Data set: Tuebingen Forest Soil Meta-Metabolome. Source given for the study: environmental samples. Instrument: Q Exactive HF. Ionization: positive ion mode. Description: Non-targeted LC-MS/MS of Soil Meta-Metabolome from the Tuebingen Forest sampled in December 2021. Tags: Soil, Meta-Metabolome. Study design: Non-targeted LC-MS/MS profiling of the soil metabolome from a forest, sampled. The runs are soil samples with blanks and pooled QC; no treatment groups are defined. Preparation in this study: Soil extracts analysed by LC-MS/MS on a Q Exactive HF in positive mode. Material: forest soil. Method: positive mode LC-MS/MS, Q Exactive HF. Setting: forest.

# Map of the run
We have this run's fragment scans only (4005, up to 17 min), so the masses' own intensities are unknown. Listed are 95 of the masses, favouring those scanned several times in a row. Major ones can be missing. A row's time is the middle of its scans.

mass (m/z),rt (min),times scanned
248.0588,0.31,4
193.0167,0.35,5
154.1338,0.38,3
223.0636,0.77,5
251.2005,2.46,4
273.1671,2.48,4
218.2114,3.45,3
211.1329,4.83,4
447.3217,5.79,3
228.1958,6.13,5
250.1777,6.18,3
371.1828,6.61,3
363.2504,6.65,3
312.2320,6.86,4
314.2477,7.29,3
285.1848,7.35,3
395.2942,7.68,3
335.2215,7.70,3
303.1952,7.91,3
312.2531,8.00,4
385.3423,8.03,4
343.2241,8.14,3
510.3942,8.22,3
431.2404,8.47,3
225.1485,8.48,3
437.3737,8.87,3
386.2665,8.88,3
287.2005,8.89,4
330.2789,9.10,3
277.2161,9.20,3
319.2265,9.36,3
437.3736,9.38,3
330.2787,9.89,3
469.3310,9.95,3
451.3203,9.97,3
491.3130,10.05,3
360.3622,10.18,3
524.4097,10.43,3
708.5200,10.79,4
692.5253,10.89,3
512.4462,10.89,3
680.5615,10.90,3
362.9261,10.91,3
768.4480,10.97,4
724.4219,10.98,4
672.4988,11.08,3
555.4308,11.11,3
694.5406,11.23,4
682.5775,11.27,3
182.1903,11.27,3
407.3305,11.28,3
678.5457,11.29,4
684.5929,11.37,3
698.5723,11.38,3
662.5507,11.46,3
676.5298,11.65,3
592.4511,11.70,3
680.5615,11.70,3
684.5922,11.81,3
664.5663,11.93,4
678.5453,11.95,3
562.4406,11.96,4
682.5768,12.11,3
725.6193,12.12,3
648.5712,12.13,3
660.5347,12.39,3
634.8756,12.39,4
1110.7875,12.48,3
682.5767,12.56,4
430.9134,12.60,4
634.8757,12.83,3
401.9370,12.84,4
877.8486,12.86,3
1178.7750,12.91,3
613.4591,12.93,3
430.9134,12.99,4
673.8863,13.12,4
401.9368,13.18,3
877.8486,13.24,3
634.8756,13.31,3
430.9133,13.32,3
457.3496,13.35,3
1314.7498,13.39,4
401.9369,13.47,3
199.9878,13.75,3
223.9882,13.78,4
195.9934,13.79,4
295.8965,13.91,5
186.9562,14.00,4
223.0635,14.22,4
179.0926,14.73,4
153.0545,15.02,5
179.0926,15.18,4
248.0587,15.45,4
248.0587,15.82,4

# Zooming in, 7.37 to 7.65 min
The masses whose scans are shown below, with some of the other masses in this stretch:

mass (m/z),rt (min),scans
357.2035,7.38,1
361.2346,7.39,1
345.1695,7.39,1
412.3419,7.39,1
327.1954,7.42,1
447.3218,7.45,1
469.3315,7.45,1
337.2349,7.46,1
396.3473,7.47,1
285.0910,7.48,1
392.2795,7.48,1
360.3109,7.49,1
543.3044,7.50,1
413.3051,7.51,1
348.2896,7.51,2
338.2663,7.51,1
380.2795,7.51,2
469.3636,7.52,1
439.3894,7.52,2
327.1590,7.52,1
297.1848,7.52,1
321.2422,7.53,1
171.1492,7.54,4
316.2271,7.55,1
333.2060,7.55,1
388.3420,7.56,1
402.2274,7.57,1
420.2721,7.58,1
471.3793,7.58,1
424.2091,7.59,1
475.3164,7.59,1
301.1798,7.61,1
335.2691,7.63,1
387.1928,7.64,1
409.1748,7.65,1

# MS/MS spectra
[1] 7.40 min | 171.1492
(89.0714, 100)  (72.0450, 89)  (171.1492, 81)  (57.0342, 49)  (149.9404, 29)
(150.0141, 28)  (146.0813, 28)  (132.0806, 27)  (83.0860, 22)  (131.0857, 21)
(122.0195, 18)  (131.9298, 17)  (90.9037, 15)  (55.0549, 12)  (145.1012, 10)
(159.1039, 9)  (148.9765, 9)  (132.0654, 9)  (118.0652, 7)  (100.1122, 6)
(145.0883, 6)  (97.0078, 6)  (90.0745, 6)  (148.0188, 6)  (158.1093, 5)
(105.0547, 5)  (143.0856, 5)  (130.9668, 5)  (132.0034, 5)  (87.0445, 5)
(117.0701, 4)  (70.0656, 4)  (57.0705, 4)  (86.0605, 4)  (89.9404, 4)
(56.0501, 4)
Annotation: C9H19N2O+; most likely C9H18N2O as [M+H]+. No structure assigned.
Fragment ions: 171.1492 C9H19N2O+ (precursor); 100.1122 C6H14N+ loss of C3H5NO; 89.0714 C3H9N2O+ loss of C6H10; 86.0605 C4H8NO+ loss of C5H11N; 83.0860 C6H11+ loss of C3H8N2O; 72.0450 C3H6NO+ loss of C6H13N; 70.0656 C4H8N+; 57.0705 C4H9+; 57.0342 C3H5O+; 56.0501 C3H6N+; 55.0549 C4H7+

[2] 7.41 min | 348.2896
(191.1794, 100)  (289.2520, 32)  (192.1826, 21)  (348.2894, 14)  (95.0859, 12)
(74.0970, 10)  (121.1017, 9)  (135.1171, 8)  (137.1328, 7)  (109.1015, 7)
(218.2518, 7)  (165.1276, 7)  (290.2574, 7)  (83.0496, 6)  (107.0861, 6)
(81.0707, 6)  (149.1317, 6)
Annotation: Ion formula C22H38NO2+; adduct and structure open.
Fragment ions: 348.2894 C22H38NO2+ (precursor); 289.2520 C20H33O+ loss of C2H5NO; 191.1794 C14H23+; 165.1276 C11H17O+; 149.1317 C11H17+; 137.1328 C10H17+; 109.1015 C8H13+; 107.0861 C8H11+; 95.0859 C7H11+; 83.0496 C5H7O+; 81.0707 C6H9+; 74.0970 C4H12N+

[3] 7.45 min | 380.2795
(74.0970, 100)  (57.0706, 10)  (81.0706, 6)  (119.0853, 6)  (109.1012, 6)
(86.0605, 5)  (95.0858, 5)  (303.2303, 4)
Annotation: Ion formula C22H38NO4+; adduct and structure open.
Fragment ions: 119.0853 C9H11+; 109.1012 C8H13+; 95.0858 C7H11+; 86.0605 C4H8NO+; 81.0706 C6H9+; 74.0970 C4H12N+; 57.0706 C4H9+

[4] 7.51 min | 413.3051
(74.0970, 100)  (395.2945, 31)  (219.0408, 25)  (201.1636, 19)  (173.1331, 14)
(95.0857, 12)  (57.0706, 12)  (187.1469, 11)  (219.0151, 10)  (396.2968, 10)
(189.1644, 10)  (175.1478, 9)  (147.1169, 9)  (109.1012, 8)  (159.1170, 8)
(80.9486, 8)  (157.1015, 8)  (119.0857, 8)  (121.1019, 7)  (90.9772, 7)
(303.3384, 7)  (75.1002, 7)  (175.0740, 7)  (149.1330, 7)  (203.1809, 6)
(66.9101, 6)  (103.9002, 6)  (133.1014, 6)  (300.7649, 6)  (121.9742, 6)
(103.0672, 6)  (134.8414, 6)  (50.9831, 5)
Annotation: Best ion formula, uncertain: C27H41O3+. Much of the strong signal is not assigned to this ion.

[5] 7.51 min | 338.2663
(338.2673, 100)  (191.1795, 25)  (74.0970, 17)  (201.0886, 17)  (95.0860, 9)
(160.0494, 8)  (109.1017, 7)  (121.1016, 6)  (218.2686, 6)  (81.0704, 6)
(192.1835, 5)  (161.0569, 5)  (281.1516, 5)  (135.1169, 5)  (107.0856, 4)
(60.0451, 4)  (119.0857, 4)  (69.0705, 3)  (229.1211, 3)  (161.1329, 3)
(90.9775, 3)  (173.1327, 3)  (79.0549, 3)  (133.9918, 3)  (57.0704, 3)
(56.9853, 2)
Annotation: Best ion formula, uncertain: C18H37NNaO3+. Another ion of the same compound would help confirm this.
Fragment ions: 338.2673 C18H37NNaO3+ (precursor); 173.1327 C13H17+; 161.1329 C12H17+; 119.0857 C9H11+; 109.1017 C8H13+; 107.0856 C8H11+; 95.0860 C7H11+; 81.0704 C6H9+; 79.0549 C6H7+; 74.0970 C4H12N+; 69.0705 C5H9+; 60.0451 C2H6NO+; 57.0704 C4H9+

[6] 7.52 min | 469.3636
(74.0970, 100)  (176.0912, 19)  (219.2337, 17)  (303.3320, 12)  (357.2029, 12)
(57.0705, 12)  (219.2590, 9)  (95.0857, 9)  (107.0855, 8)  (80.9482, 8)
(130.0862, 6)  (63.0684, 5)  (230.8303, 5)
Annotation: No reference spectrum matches. Ranked ion formulas (unconfirmed): C26H49N2O5+, score 0.26. By mass alone: 130.0862 C6H12NO2+, 107.0855 C8H11+, 95.0857 C7H11+, 74.0970 C4H12N+.

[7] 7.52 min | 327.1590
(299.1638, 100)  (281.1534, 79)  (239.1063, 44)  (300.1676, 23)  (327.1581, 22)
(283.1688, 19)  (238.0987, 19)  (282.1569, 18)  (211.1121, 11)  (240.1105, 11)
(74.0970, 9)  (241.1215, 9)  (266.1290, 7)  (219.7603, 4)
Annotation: Ion formula C20H23O4+; adduct and structure open.
Ranked candidates for C20H22O4 [M+H]+: 0.23 triptonolide, CC(C)c1ccc2c(c1O)C(=O)CC1C3=C(CCC21C)C(=O)OC3; 0.11 CC(C)C1=CC2=CC3OC(=O)C4(C)CCC=C(C2=C(O)C1=O)C34C; 0.09 CC(C)c1cc2c(cc1O)C1(C)CCCC3(C)C(=O)OC(=C31)C2=O; 0.05 Triptoquinonide, CC(C)C1=CC(=O)C2=C(CCC3C4=C(CCC23C)C(=O)OC4)C1=O; 0.52 not listed
Fragment ions: 327.1581 C20H23O4+ (precursor); 299.1638 C19H23O3+ loss of CO; 283.1688 C19H23O2+ loss of CO2; 281.1534 C19H21O2+ loss of CH2O2; 239.1063 C16H15O2+ loss of C4H8O2; 238.0987 C16H14O2+•; 211.1121 C15H15O+

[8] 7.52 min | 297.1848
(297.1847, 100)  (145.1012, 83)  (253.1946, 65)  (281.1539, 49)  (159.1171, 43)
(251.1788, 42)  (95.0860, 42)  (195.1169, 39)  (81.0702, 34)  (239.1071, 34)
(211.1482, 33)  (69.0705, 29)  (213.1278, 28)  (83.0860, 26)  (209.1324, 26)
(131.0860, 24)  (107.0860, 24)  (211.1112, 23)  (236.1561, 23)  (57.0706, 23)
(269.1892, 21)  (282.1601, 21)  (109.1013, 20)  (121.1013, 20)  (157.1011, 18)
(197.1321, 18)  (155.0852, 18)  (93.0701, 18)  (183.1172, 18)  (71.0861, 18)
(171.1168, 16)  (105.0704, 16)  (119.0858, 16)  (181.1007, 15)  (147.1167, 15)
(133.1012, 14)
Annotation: Ion formula C20H25O2+; adduct and structure open.
Fragment ions: 297.1847 C20H25O2+ (precursor); 281.1539 C19H21O2+ loss of CH4; 253.1946 C19H25+ loss of CO2; 251.1788 C19H23+ loss of CH2O2; 239.1071 C16H15O2+ loss of C4H10; 236.1561 C18H20+•; 213.1278 C15H17O+ loss of C5H8O; 211.1482 C16H19+ loss of C4H6O2; 211.1112 C15H15O+ loss of C5H10O; 209.1324 C16H17+ loss of C4H8O2; 197.1321 C15H17+; 195.1169 C15H15+; 183.1172 C14H15+; 181.1007 C14H13+; 171.1168 C13H15+; 159.1171 C12H15+; 157.1011 C12H13+; 155.0852 C12H11+; 147.1167 C11H15+; 145.1012 C11H13+; 131.0860 C10H11+; 119.0858 C9H11+; 109.1013 C8H13+; 107.0860 C8H11+; 105.0704 C8H9+; 95.0860 C7H11+; 93.0701 C7H9+; 83.0860 C6H11+; 81.0702 C6H9+; 71.0861 C5H11+; 69.0705 C5H9+; 57.0706 C4H9+

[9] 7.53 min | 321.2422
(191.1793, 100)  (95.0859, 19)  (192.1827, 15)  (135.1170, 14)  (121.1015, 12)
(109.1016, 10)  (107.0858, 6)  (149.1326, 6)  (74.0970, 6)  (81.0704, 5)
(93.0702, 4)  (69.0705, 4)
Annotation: Ion formula C20H33O3+; adduct and structure open.
Fragment ions: 191.1793 C14H23+; 149.1326 C11H17+; 109.1016 C8H13+; 107.0858 C8H11+; 95.0859 C7H11+; 93.0702 C7H9+; 81.0704 C6H9+; 69.0705 C5H9+

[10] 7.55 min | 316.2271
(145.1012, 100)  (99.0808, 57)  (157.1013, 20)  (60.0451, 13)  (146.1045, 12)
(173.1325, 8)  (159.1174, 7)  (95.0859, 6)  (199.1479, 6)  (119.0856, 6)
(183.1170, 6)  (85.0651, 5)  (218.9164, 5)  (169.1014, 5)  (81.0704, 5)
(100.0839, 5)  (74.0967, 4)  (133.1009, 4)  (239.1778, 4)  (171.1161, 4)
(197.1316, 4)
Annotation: Ion formula C20H30NO2+; adduct and structure open.
Ranked candidates for C20H26O2 [M+NH4]+: 0.16 CC(=O)OC1CCC2c3ccc4c(c3CCC12C)CCCC4; 0.03 CC(C=Cc1c(C)ccc(C)c1C)=CCCC(C)=CC(=O)O; 0.81 not listed
Fragment ions: 199.1479 C15H19+; 183.1170 C14H15+; 173.1325 C13H17+; 171.1161 C13H15+; 169.1014 C13H13+; 159.1174 C12H15+; 157.1013 C12H13+; 145.1012 C11H13+; 119.0856 C9H11+; 99.0808 C6H11O+; 95.0859 C7H11+; 85.0651 C5H9O+; 81.0704 C6H9+

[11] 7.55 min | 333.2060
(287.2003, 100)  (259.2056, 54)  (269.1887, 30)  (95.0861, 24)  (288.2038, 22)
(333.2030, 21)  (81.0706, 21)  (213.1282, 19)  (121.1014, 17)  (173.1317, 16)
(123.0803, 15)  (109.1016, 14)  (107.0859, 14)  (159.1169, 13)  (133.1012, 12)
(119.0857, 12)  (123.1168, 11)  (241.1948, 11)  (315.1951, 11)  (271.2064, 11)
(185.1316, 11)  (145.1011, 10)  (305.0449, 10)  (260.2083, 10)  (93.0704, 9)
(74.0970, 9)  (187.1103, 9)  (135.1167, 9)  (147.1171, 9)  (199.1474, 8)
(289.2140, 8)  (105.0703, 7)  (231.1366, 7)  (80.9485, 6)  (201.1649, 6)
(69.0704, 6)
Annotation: C20H29O4+; most likely C20H28O4 as [M+H]+. No structure assigned.
Ranked candidates for C20H28O4 [M+H]+: 0.22 Gibberellin A12, C=C1CC23CC1CCC2C1(C)CCCC(C)(C(=O)O)C1C3C(=O)O; 0.78 not listed
Fragment ions: 333.2030 C20H29O4+ (precursor); 315.1951 C20H27O3+ loss of H2O; 287.2003 C19H27O2+ loss of CH2O2; 271.2064 C19H27O+ loss of CH2O3; 259.2056 C18H27O+ loss of C2H2O3; 241.1948 C18H25+ loss of C2H4O4; 213.1282 C15H17O+; 201.1649 C15H21+; 199.1474 C15H19+; 173.1317 C13H17+; 159.1169 C12H15+; 147.1171 C11H15+; 145.1011 C11H13+; 123.1168 C9H15+; 123.0803 C8H11O+; 119.0857 C9H11+; 109.1016 C8H13+; 107.0859 C8H11+; 105.0703 C8H9+; 95.0861 C7H11+; 93.0704 C7H9+; 81.0706 C6H9+; 69.0704 C5H9+

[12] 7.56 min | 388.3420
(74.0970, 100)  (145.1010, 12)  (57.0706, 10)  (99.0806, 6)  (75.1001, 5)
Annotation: Best ion formula, uncertain: C22H46NO4+.
Fragment ions: 145.1010 C11H13+; 99.0806 C6H11O+; 74.0970 C4H12N+; 57.0706 C4H9+

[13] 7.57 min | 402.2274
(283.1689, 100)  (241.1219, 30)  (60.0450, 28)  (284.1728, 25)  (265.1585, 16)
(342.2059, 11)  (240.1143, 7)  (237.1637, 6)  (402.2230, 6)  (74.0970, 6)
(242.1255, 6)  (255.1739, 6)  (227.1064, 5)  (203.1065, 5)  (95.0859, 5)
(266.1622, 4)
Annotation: C23H32NO5+; most likely C23H31NO5 as [M+H]+. No structure assigned.
Fragment ions: 342.2059 C21H28NO3+ loss of C2H4O2; 283.1689 C19H23O2+; 265.1585 C19H21O+; 255.1739 C18H23O+; 241.1219 C16H17O2+; 237.1637 C18H21+; 227.1064 C15H15O2+; 203.1065 C13H15O2+; 95.0859 C7H11+; 74.0970 C4H12N+; 60.0450 C2H6NO+

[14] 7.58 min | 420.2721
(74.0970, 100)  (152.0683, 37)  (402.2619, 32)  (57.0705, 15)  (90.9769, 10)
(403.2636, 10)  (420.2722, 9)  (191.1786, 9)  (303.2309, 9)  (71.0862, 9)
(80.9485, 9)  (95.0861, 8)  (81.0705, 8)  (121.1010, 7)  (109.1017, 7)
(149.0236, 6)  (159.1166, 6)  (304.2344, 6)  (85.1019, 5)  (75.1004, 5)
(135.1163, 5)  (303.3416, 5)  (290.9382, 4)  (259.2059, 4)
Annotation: Best ion formula, uncertain: C22H39NNaO5+. Another ion of the same compound would help confirm this.
Fragment ions: 420.2722 C22H39NNaO5+ (precursor); 402.2619 C22H37NNaO4+ loss of H2O; 259.2059 C18H27O+; 159.1166 C12H15+; 152.0683 C6H11NNaO2+; 149.0236 C8H5O3+; 109.1017 C8H13+; 95.0861 C7H11+; 85.1019 C6H13+; 81.0705 C6H9+; 74.0970 C4H12N+; 71.0862 C5H11+; 57.0705 C4H9+

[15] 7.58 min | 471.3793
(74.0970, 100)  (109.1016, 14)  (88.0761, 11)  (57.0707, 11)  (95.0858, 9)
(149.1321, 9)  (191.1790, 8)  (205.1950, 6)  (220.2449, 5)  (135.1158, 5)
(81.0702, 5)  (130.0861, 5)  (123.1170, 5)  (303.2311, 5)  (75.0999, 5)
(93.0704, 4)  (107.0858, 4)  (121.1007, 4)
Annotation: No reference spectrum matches. No formula scored well. By mass alone: 109.1016 C8H13+, 95.0858 C7H11+, 88.0761 C4H10NO+.

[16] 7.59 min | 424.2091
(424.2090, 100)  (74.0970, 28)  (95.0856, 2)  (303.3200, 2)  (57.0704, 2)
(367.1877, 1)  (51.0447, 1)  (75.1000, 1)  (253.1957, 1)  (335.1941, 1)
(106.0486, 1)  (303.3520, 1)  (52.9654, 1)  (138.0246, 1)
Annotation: Elutes with scan 13, and the two masses fit one molecule, C23H31NO5, as [M+H]+ there and [M+Na]+ here. That would make the ion C23H31NNaO5+.
Fragment ions: 424.2090 C23H31NNaO5+ (precursor); 367.1877 C21H28NaO4+ loss of C2H3NO; 253.1957 C19H25+; 95.0856 C7H11+; 74.0970 C4H12N+; 57.0704 C4H9+

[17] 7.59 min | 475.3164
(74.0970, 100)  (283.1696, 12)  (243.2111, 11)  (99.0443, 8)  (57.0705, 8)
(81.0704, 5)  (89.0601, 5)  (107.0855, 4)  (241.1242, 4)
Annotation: Best ion formula, uncertain: C30H44NaO3+. Another ion of the same compound would help confirm this. Much of the strong signal is not assigned to this ion.

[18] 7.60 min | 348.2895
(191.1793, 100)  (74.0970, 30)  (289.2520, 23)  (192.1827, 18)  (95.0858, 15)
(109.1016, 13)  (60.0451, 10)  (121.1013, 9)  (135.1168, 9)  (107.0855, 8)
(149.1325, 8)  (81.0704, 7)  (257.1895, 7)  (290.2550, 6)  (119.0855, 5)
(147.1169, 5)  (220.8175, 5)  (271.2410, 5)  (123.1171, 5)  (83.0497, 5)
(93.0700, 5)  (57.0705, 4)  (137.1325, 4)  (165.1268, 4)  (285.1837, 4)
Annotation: Ion formula C22H38NO2+; adduct and structure open.
Fragment ions: 289.2520 C20H33O+ loss of C2H5NO; 191.1793 C14H23+; 165.1268 C11H17O+; 149.1325 C11H17+; 147.1169 C11H15+; 137.1325 C10H17+; 123.1171 C9H15+; 119.0855 C9H11+; 109.1016 C8H13+; 107.0855 C8H11+; 95.0858 C7H11+; 93.0700 C7H9+; 83.0497 C5H7O+; 81.0704 C6H9+; 74.0970 C4H12N+; 60.0451 C2H6NO+; 57.0705 C4H9+

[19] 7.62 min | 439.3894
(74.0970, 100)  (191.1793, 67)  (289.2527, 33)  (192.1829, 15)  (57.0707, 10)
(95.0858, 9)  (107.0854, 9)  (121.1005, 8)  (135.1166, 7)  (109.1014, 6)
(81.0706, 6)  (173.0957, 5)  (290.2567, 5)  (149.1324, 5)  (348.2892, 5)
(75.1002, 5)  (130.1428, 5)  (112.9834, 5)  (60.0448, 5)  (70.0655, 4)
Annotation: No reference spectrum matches. No formula scored well. By mass alone: 149.1324 C11H17+, 109.1014 C8H13+, 107.0854 C8H11+, 95.0858 C7H11+.

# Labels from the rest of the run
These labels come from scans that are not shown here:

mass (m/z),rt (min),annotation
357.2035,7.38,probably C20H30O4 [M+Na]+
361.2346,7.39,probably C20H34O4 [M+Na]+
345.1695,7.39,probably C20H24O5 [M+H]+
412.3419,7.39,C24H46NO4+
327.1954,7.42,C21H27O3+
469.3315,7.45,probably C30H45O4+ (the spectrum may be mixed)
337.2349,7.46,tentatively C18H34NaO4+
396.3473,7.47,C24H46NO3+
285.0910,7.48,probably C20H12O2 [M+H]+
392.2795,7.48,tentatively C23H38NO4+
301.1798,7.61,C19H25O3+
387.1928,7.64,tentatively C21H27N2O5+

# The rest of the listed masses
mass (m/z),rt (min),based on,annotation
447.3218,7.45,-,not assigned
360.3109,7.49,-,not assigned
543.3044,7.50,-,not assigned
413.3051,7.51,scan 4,tentatively C27H41O3+ (the spectrum may be mixed)
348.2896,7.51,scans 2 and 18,C22H38NO2+
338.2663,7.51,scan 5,tentatively C18H37NNaO3+
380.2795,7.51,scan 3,C22H38NO4+
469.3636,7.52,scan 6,not assigned
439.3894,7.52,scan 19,not assigned
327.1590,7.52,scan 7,C20H23O4+
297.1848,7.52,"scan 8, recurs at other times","C20H25O2+ (perhaps background, or a peak's tail)"
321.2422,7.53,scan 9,C20H33O3+
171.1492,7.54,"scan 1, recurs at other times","probably C9H18N2O [M+H]+ (perhaps background, or a peak's tail)"
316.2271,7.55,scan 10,C20H30NO2+
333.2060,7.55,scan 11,probably C20H28O4 [M+H]+
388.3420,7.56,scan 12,tentatively C22H46NO4+
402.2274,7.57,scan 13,probably C23H31NO5 [M+H]+
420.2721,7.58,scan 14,tentatively C22H39NNaO5+
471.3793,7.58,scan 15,not assigned
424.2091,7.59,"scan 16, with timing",probably [M+Na]+ of the molecule that gives 402.2274 (C23H31NO5)
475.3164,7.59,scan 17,tentatively C30H44NaO3+ (the spectrum may be mixed)
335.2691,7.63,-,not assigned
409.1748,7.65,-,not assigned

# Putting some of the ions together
- At 7.57 min, 2 masses probably come from one molecule, C23H31NO5: 402.2274 [M+H]+ and 424.2091 [M+Na]+.